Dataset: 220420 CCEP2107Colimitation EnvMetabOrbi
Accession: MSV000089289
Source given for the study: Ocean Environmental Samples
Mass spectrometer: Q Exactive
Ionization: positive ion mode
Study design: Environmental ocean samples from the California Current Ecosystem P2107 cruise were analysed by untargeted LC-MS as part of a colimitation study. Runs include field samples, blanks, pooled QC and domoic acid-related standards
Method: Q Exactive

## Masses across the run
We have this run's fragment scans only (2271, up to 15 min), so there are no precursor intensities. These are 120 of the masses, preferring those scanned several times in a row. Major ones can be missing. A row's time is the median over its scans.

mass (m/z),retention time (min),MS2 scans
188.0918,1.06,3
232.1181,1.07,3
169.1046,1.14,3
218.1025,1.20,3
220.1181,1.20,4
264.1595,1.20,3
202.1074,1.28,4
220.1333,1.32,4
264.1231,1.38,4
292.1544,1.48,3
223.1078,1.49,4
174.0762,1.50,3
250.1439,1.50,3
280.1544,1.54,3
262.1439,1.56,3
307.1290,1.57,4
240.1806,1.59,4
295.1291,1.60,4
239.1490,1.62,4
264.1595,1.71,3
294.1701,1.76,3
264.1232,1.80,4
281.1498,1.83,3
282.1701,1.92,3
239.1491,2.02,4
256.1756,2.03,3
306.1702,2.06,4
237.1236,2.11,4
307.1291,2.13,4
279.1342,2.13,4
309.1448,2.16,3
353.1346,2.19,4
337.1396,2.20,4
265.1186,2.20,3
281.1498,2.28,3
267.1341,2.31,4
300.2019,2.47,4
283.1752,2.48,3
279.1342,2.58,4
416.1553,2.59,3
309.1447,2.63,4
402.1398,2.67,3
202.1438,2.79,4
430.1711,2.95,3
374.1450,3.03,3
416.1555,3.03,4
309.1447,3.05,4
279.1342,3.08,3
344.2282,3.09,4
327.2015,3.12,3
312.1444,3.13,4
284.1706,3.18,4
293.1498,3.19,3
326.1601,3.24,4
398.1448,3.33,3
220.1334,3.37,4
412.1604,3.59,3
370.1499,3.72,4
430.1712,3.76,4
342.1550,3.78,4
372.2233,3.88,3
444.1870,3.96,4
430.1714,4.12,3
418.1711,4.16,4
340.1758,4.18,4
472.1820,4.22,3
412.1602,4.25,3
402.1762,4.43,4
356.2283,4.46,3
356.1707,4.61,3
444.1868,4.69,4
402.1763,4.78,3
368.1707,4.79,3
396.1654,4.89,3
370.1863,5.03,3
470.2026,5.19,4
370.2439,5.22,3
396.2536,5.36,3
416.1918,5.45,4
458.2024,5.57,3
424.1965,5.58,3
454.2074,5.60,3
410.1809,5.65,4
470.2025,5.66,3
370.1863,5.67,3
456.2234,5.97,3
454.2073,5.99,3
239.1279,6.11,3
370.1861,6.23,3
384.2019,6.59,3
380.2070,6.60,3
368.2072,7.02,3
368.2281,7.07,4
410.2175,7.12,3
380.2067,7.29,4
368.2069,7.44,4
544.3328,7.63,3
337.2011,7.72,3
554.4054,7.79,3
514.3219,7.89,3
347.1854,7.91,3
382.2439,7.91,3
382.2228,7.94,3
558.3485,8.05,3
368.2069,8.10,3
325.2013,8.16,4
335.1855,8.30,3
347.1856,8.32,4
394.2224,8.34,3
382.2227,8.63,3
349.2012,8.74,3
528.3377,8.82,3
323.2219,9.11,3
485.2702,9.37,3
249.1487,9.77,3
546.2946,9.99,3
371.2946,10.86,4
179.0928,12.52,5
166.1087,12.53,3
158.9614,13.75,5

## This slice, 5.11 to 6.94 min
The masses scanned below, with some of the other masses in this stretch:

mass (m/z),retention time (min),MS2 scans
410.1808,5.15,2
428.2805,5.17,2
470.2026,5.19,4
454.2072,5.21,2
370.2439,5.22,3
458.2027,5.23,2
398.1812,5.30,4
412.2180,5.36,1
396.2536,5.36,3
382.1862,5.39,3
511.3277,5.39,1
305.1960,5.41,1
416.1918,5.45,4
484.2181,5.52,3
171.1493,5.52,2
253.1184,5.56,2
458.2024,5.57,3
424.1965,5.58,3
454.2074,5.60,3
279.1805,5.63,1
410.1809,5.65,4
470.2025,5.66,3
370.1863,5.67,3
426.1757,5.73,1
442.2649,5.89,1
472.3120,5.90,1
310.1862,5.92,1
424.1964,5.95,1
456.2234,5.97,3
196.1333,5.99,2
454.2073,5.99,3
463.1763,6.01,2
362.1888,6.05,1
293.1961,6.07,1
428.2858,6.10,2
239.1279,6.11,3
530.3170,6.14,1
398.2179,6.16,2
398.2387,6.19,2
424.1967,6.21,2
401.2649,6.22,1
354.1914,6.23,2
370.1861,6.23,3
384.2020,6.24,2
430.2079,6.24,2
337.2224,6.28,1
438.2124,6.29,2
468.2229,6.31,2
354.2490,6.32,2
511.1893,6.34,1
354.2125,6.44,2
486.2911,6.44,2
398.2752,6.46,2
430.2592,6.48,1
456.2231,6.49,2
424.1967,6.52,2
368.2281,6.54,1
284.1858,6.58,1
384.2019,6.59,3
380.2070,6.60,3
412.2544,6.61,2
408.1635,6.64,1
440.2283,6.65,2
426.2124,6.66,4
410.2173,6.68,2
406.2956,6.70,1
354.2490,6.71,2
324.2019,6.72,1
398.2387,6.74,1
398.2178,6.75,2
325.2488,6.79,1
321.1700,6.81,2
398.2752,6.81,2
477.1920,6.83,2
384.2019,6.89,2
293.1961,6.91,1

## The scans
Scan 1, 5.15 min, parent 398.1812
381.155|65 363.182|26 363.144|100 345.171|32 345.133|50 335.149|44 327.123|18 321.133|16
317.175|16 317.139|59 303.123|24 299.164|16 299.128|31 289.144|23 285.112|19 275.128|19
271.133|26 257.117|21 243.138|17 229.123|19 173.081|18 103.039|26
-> C19H28NO8+; most likely C19H24O8 as [M+NH4]+. No structure assigned.
Annotated peaks: 381.155 C19H25O8+ | 363.144 C19H23O7+ | 345.133 C19H21O6+ | 335.149 C18H23O6+ | 327.123 C19H19O5+ | 321.133 C17H21O6+ | 317.139 C18H21O5+ | 303.123 C17H19O5+ | 299.128 C18H19O4+ | 289.144 C17H21O4+ | 285.112 C17H17O4+ | 275.128 C16H19O4+ | 271.133 C17H19O3+ | 257.117 C16H17O3+ | 243.138 C16H19O2+ | 229.123 C15H17O2+ | 173.081 C8H13O4+ | 103.039 C4H7O3+

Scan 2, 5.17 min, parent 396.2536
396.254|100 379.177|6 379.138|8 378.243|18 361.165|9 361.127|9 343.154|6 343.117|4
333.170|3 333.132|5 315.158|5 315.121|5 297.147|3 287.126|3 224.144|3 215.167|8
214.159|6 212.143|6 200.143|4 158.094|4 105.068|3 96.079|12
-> Ion formula C25H34NO3+; adduct and structure open.

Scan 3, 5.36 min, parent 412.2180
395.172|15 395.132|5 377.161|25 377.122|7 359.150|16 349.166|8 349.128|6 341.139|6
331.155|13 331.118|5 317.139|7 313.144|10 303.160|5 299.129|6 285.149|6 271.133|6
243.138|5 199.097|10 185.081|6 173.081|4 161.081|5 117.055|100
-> Small ions: 161.081 C7H13O4+, 117.055 C5H9O3+.

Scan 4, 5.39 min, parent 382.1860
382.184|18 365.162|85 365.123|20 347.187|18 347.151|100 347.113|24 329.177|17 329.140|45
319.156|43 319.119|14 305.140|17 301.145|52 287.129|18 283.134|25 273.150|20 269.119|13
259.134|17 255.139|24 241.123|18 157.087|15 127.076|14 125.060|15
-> C19H28NO7+; most likely C19H24O7 as [M+NH4]+. No structure assigned.

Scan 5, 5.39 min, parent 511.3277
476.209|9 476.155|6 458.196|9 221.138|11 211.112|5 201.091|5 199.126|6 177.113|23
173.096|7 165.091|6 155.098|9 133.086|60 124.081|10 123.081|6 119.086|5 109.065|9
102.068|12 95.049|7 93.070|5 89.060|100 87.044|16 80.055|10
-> Tentative formulas, best first: C28H47O8+ 0.28. Small ions: 165.091 C10H13O2+, 133.086 C6H13O3+, 123.081 C8H11O+, 109.065 C7H9O+, 95.049 C6H7O+, 89.060 C4H9O2+, 87.044 C4H7O2+. Possible markers: 133.086 (polyethylene glycol unit), 89.060 (polyethylene glycol unit).

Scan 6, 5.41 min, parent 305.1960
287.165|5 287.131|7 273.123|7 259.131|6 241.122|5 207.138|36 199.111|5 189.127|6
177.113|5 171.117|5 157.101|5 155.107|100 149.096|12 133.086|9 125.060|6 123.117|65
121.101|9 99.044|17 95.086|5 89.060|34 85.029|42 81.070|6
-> C15H29O6+; most likely C15H28O6 as [M+H]+. No structure assigned.
Annotated peaks: 207.138 C13H19O2+ | 189.127 C13H17O+ | 177.113 C8H17O4+ | 171.117 C13H15+ | 157.101 C12H13+ | 155.107 C9H15O2+ | 149.096 C10H13O+ | 133.086 C6H13O3+ | 125.060 C7H9O2+ | 123.117 C9H15+ | 121.101 C9H13+ | 99.044 C5H7O2+ | 95.086 C7H11+ | 89.060 C4H9O2+ | 85.029 C4H5O2+ | 81.070 C6H9+

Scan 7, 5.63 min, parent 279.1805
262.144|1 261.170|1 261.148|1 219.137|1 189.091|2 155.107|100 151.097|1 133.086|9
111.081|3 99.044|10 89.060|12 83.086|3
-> Best ion formula, uncertain: C13H27O6+. This ion alone may not settle the call. Some main peaks are unassigned, so the spectrum may be mixed.

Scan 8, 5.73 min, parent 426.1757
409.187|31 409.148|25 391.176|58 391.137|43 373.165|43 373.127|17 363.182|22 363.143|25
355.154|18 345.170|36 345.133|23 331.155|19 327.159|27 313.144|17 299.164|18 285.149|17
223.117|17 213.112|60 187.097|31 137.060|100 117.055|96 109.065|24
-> Best ion formula, uncertain: C20H28NO9+.
Annotated peaks: 363.143 C19H23O7+ | 345.133 C19H21O6+ | 331.155 C19H23O5+ | 313.144 C19H21O4+ | 299.164 C19H23O3+ | 285.149 C18H21O3+ | 213.112 C11H17O4+ | 187.097 C9H15O4+ | 137.060 C8H9O2+ | 117.055 C5H9O3+ | 109.065 C7H9O+

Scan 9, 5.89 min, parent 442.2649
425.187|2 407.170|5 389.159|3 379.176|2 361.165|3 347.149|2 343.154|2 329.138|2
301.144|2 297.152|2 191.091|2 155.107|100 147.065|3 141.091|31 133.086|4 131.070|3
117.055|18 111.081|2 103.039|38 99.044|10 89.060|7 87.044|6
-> Best ion formula, uncertain: C19H40NO10+.
Annotated peaks: 155.107 C9H15O2+ | 141.091 C8H13O2+ | 133.086 C6H13O3+ | 117.055 C5H9O3+ | 103.039 C4H7O3+ | 99.044 C5H7O2+ | 89.060 C4H9O2+ | 87.044 C4H7O2+

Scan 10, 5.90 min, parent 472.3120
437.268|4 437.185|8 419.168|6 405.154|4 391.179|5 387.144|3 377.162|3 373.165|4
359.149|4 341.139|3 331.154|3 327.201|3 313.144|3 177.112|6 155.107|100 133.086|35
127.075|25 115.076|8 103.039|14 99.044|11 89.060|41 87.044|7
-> C21H46NO10+; most likely C21H42O10 as [M+NH4]+. No structure assigned.
Annotated peaks: 177.112 C8H17O4+ | 155.107 C9H15O2+ | 133.086 C6H13O3+ | 127.075 C7H11O2+ | 115.076 C6H11O2+ | 103.039 C4H7O3+ | 99.044 C5H7O2+ | 89.060 C4H9O2+ | 87.044 C4H7O2+

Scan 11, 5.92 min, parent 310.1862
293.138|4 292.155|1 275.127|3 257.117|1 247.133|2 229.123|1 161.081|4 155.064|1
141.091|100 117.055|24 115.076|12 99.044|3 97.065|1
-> C13H28NO7+; most likely C13H24O7 as [M+NH4]+. No structure assigned. This scan alone may not settle the call.
Annotated peaks: 161.081 C7H13O4+ | 141.091 C8H13O2+ | 117.055 C5H9O3+ | 115.076 C6H11O2+

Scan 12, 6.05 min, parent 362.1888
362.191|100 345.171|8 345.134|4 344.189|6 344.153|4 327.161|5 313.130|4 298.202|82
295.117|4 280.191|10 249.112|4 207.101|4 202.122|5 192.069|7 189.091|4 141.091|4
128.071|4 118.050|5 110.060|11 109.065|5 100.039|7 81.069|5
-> Small ions: 141.091 C8H13O2+, 118.050 C4H8NO3+, 110.060 C6H8NO+, 109.065 C7H9O+, 100.039 C4H6NO2+.

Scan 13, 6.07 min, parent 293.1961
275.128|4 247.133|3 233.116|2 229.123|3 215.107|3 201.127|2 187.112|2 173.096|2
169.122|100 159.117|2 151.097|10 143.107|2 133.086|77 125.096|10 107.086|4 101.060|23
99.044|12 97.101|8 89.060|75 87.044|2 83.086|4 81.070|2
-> C14H29O6+; most likely C14H28O6 as [M+H]+. No structure assigned.
Annotated peaks: 151.097 C6H15O4+ | 133.086 C6H13O3+ | 125.096 C8H13O+ | 107.086 C8H11+ | 101.060 C5H9O2+ | 99.044 C5H7O2+ | 97.101 C7H13+ | 89.060 C4H9O2+

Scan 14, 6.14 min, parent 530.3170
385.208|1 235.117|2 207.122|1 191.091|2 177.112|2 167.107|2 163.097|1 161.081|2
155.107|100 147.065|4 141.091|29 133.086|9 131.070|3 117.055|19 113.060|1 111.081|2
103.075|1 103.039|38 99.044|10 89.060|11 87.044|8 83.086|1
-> C23H48NO12+; most likely C23H44O12 as [M+NH4]+. No structure assigned.
Annotated peaks: 155.107 C9H15O2+ | 141.091 C8H13O2+ | 133.086 C6H13O3+ | 117.055 C5H9O3+ | 103.039 C4H7O3+ | 99.044 C5H7O2+ | 89.060 C4H9O2+ | 87.044 C4H7O2+

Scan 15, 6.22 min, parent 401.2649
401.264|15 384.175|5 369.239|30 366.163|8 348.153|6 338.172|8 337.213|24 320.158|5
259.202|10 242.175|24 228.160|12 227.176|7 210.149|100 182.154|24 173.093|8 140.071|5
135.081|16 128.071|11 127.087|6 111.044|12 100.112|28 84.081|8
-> Tentatively COC(=O)CCCCC(=O)NCCCCCCNC(=O)CCCCC(=O)OC or a related isomer (C20H36N2O6, [M+H]+). Likely class: Fatty Acyls.
Annotated peaks: 401.264 C20H37N2O6+ (precursor) | 369.239 C19H33N2O5+ | 337.213 C18H29N2O4+ | 259.202 C13H27N2O3+ | 242.175 C13H24NO3+ | 228.160 C12H22NO3+ | 227.176 C12H23N2O2+ | 210.149 C12H20NO2+ | 182.154 C11H20NO+ | 173.093 C7H13N2O3+ | 140.071 C7H10NO2+ | 135.081 C9H11O+ | 128.071 C6H10NO2+ | 127.087 C6H11N2O+ | 111.044 C6H7O2+ | 100.112 C6H14N+ | 84.081 C5H10N+

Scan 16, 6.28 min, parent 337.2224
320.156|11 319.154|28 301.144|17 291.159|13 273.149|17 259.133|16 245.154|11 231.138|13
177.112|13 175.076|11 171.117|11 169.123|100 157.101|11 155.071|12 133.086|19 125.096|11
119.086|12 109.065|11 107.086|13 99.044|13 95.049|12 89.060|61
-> C16H33O7+; most likely C16H32O7 as [M+H]+. No structure assigned.
Annotated peaks: 177.112 C8H17O4+ | 175.076 C11H11O2+ | 171.117 C13H15+ | 169.123 C10H17O2+ | 157.101 C12H13+ | 155.071 C8H11O3+ | 133.086 C6H13O3+ | 125.096 C8H13O+ | 119.086 C9H11+ | 109.065 C7H9O+ | 107.086 C8H11+ | 99.044 C5H7O2+ | 95.049 C6H7O+ | 89.060 C4H9O2+

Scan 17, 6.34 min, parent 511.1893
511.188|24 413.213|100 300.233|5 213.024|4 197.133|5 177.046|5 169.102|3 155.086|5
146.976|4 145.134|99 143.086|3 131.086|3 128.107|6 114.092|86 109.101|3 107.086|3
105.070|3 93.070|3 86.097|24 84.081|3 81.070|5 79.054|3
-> Neutral losses: H3PO4 to 413.213. Small ions: 145.134 C7H17N2O+, 128.107 C7H14NO+, 114.092 C6H12NO+, 86.097 C5H12N+, 81.070 C6H9+. Possible markers: 86.097 (leucine or isoleucine immonium).

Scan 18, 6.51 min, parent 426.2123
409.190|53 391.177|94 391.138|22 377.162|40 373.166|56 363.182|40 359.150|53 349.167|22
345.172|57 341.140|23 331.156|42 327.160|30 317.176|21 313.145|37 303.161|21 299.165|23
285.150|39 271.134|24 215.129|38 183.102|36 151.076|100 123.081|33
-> C21H32NO8+; most likely C21H28O8 as [M+NH4]+. No structure assigned.

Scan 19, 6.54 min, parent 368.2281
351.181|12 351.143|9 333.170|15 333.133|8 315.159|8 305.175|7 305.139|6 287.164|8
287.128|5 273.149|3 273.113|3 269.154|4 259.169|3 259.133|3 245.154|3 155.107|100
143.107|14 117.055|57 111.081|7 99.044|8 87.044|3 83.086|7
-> C16H34NO8+; most likely C16H30O8 as [M+NH4]+. No structure assigned.
Annotated peaks: 155.107 C9H15O2+ | 143.107 C8H15O2+ | 117.055 C5H9O3+ | 111.081 C7H11O+ | 99.044 C5H7O2+ | 83.086 C6H11+

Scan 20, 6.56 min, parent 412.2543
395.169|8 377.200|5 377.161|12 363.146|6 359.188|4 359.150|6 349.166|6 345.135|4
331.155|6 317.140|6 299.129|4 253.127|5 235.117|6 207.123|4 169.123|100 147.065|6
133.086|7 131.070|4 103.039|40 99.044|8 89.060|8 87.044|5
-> C18H38NO9+; most likely C18H34O9 as [M+NH4]+. No structure assigned. Likely class: Carboxylic acids and derivatives.
Annotated peaks: 235.117 C10H19O6+ | 207.123 C9H19O5+ | 169.123 C10H17O2+ | 147.065 C6H11O4+ | 133.086 C6H13O3+ | 131.070 C6H11O3+ | 103.039 C4H7O3+ | 99.044 C5H7O2+ | 89.060 C4H9O2+ | 87.044 C4H7O2+

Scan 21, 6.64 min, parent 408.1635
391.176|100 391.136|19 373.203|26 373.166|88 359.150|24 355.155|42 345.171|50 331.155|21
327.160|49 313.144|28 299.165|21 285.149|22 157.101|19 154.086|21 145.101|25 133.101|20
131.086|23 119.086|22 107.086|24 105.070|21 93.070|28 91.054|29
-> Ion formula C18H27NNaO8+; adduct and structure open. This ion alone may not settle the call.

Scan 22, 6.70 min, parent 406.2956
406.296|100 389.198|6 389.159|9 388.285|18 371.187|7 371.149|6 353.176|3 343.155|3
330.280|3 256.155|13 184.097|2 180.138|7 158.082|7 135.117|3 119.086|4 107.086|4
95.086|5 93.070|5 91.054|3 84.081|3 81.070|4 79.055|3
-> C24H40NO4+; most likely C24H39NO4 as [M+H]+. No structure assigned.
Annotated peaks: 406.296 C24H40NO4+ (precursor) | 388.285 C24H38NO3+ | 330.280 C22H36NO+ | 256.155 C13H22NO4+ | 184.097 C9H14NO3+ | 180.138 C11H18NO+ | 158.082 C7H12NO3+ | 135.117 C10H15+ | 119.086 C9H11+ | 107.086 C8H11+ | 95.086 C7H11+ | 93.070 C7H9+ | 91.054 C7H7+ | 84.081 C5H10N+ | 81.070 C6H9+ | 79.055 C6H7+

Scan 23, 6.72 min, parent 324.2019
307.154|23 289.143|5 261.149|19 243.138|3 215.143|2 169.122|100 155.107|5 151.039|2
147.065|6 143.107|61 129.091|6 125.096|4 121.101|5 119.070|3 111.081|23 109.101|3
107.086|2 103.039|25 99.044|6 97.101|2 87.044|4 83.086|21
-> Best ion formula, uncertain: C14H30NO7+. This spectrum alone may not be enough to confirm it.
Annotated peaks: 169.122 C10H17O2+ | 155.107 C9H15O2+ | 147.065 C6H11O4+ | 143.107 C8H15O2+ | 129.091 C7H13O2+ | 121.101 C9H13+ | 111.081 C7H11O+ | 103.039 C4H7O3+ | 99.044 C5H7O2+ | 87.044 C4H7O2+ | 83.086 C6H11+

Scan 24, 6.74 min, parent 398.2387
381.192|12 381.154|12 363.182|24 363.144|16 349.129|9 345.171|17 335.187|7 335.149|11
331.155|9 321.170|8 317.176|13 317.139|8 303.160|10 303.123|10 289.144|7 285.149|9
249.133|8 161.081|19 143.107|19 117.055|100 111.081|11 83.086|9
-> Best ion formula, uncertain: C17H36NO9+. This scan alone may not settle the call.
Annotated peaks: 249.133 C11H21O6+ | 161.081 C7H13O4+ | 143.107 C8H15O2+ | 117.055 C5H9O3+ | 111.081 C7H11O+ | 83.086 C6H11+

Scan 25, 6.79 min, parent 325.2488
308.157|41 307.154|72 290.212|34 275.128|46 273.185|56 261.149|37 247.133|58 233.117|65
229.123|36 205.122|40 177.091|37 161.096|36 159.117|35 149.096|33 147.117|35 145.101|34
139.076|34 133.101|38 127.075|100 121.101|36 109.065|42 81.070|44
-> Best ion formula, uncertain: C18H33N2O3+. This spectrum alone may not be enough to confirm it.
Annotated peaks: 290.212 C18H28NO2+ | 177.091 C11H13O2+ | 161.096 C11H13O+ | 159.117 C12H15+ | 149.096 C10H13O+ | 147.117 C11H15+ | 145.101 C11H13+ | 139.076 C8H11O2+ | 133.101 C10H13+ | 127.075 C7H11O2+ | 121.101 C9H13+ | 109.065 C7H9O+ | 81.070 C6H9+

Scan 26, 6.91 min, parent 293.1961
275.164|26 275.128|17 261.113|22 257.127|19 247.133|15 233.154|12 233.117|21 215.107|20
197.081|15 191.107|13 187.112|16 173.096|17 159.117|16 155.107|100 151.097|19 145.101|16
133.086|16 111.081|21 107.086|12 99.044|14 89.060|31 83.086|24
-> C14H29O6+; most likely C14H28O6 as [M+H]+. No structure assigned.
Annotated peaks: 191.107 C12H15O2+ | 159.117 C12H15+ | 155.107 C9H15O2+ | 151.097 C6H15O4+ | 145.101 C11H13+ | 133.086 C6H13O3+ | 111.081 C7H11O+ | 107.086 C8H11+ | 99.044 C5H7O2+ | 89.060 C4H9O2+ | 83.086 C6H11+

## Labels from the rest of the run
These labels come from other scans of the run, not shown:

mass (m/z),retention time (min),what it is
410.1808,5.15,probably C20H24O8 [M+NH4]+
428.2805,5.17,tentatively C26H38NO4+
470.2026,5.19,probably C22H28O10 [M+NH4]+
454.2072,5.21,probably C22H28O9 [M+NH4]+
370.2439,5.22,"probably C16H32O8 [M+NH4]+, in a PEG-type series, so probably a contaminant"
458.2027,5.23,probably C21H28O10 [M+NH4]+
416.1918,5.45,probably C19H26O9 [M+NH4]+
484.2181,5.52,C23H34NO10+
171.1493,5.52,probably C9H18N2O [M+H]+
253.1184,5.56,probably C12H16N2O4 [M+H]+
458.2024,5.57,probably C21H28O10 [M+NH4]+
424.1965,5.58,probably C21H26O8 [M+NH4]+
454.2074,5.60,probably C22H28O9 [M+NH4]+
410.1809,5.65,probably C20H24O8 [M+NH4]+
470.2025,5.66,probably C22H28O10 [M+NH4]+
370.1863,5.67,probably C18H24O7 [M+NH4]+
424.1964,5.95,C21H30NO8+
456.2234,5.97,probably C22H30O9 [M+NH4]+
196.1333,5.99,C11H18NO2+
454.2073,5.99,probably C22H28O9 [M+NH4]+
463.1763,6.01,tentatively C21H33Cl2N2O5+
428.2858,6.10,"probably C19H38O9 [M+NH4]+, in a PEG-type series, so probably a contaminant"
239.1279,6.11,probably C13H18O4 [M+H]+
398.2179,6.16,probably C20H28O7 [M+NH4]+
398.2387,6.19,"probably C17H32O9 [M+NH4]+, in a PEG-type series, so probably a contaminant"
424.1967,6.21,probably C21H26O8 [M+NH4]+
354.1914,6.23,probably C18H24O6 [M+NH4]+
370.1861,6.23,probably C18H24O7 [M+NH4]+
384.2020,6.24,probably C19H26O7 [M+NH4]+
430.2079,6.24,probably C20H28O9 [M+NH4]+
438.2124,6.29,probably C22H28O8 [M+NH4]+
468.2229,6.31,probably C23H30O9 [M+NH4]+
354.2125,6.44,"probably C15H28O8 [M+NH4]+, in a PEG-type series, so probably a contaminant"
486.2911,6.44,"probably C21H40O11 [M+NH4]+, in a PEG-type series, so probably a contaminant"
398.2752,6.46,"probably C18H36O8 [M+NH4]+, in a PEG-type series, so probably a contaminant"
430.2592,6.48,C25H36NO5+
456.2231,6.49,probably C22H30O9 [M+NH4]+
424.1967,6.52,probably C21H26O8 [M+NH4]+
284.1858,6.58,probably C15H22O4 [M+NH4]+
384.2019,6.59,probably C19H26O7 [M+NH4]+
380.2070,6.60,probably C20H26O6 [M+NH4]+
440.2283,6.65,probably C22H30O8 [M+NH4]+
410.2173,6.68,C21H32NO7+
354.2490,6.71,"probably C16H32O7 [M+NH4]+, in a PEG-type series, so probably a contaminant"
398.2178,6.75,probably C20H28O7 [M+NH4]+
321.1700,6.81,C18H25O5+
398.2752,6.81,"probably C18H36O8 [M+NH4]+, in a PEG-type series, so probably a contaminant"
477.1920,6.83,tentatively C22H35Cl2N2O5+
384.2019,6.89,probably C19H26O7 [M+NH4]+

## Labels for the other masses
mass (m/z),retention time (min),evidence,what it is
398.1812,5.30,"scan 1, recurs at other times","probably C19H24O8 [M+NH4]+ (perhaps background, or a peak's tail)"
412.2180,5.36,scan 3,unknown
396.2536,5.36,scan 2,probably C25H34NO3+
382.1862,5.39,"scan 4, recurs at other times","probably C19H24O7 [M+NH4]+ (perhaps background, or a peak's tail)"
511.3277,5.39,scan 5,unknown
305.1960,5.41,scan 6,probably C15H28O6 [M+H]+
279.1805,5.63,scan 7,tentatively C13H27O6+ (the spectrum may be mixed)
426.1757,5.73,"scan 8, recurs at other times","tentatively C20H28NO9+ (perhaps background, or a peak's tail)"
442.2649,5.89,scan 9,"tentatively C19H40NO10+, in a PEG-type series, so probably a contaminant"
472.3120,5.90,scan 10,"probably C21H42O10 [M+NH4]+, in a PEG-type series, so probably a contaminant"
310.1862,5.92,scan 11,"probably C13H24O7 [M+NH4]+, in a PEG-type series, so probably a contaminant"
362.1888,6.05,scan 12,unknown
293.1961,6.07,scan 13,probably C14H28O6 [M+H]+
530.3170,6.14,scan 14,"probably C23H44O12 [M+NH4]+, in a PEG-type series, so probably a contaminant"
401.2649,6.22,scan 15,"tentatively COC(=O)CCCCC(=O)NCCCCCCNC(=O)CCCCC(=O)OC or an isomer, C20H36N2O6 [M+H]+, usually a lab contaminant"
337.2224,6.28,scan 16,probably C16H32O7 [M+H]+
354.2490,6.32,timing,probably [M+NH4]+ of the molecule that gives 337.2224 (C16H32O7)
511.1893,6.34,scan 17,unknown
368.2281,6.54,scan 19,"probably C16H30O8 [M+NH4]+, in a PEG-type series, so probably a contaminant"
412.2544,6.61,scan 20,"probably C18H34O9 [M+NH4]+, in a PEG-type series, so probably a contaminant"
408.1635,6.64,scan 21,probably C18H27NNaO8+
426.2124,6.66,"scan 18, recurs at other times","probably C21H28O8 [M+NH4]+ (perhaps background, or a peak's tail)"
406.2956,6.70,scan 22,probably C24H39NO4 [M+H]+
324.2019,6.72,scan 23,"tentatively C14H30NO7+, in a PEG-type series, so probably a contaminant"
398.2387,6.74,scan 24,"tentatively C17H36NO9+, in a PEG-type series, so probably a contaminant"
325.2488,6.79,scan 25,tentatively C18H33N2O3+
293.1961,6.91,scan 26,probably C14H28O6 [M+H]+

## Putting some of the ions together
- At 6.28 min, 2 masses probably come from one molecule, C16H32O7: 337.2224 [M+H]+ and 354.2490 [M+NH4]+.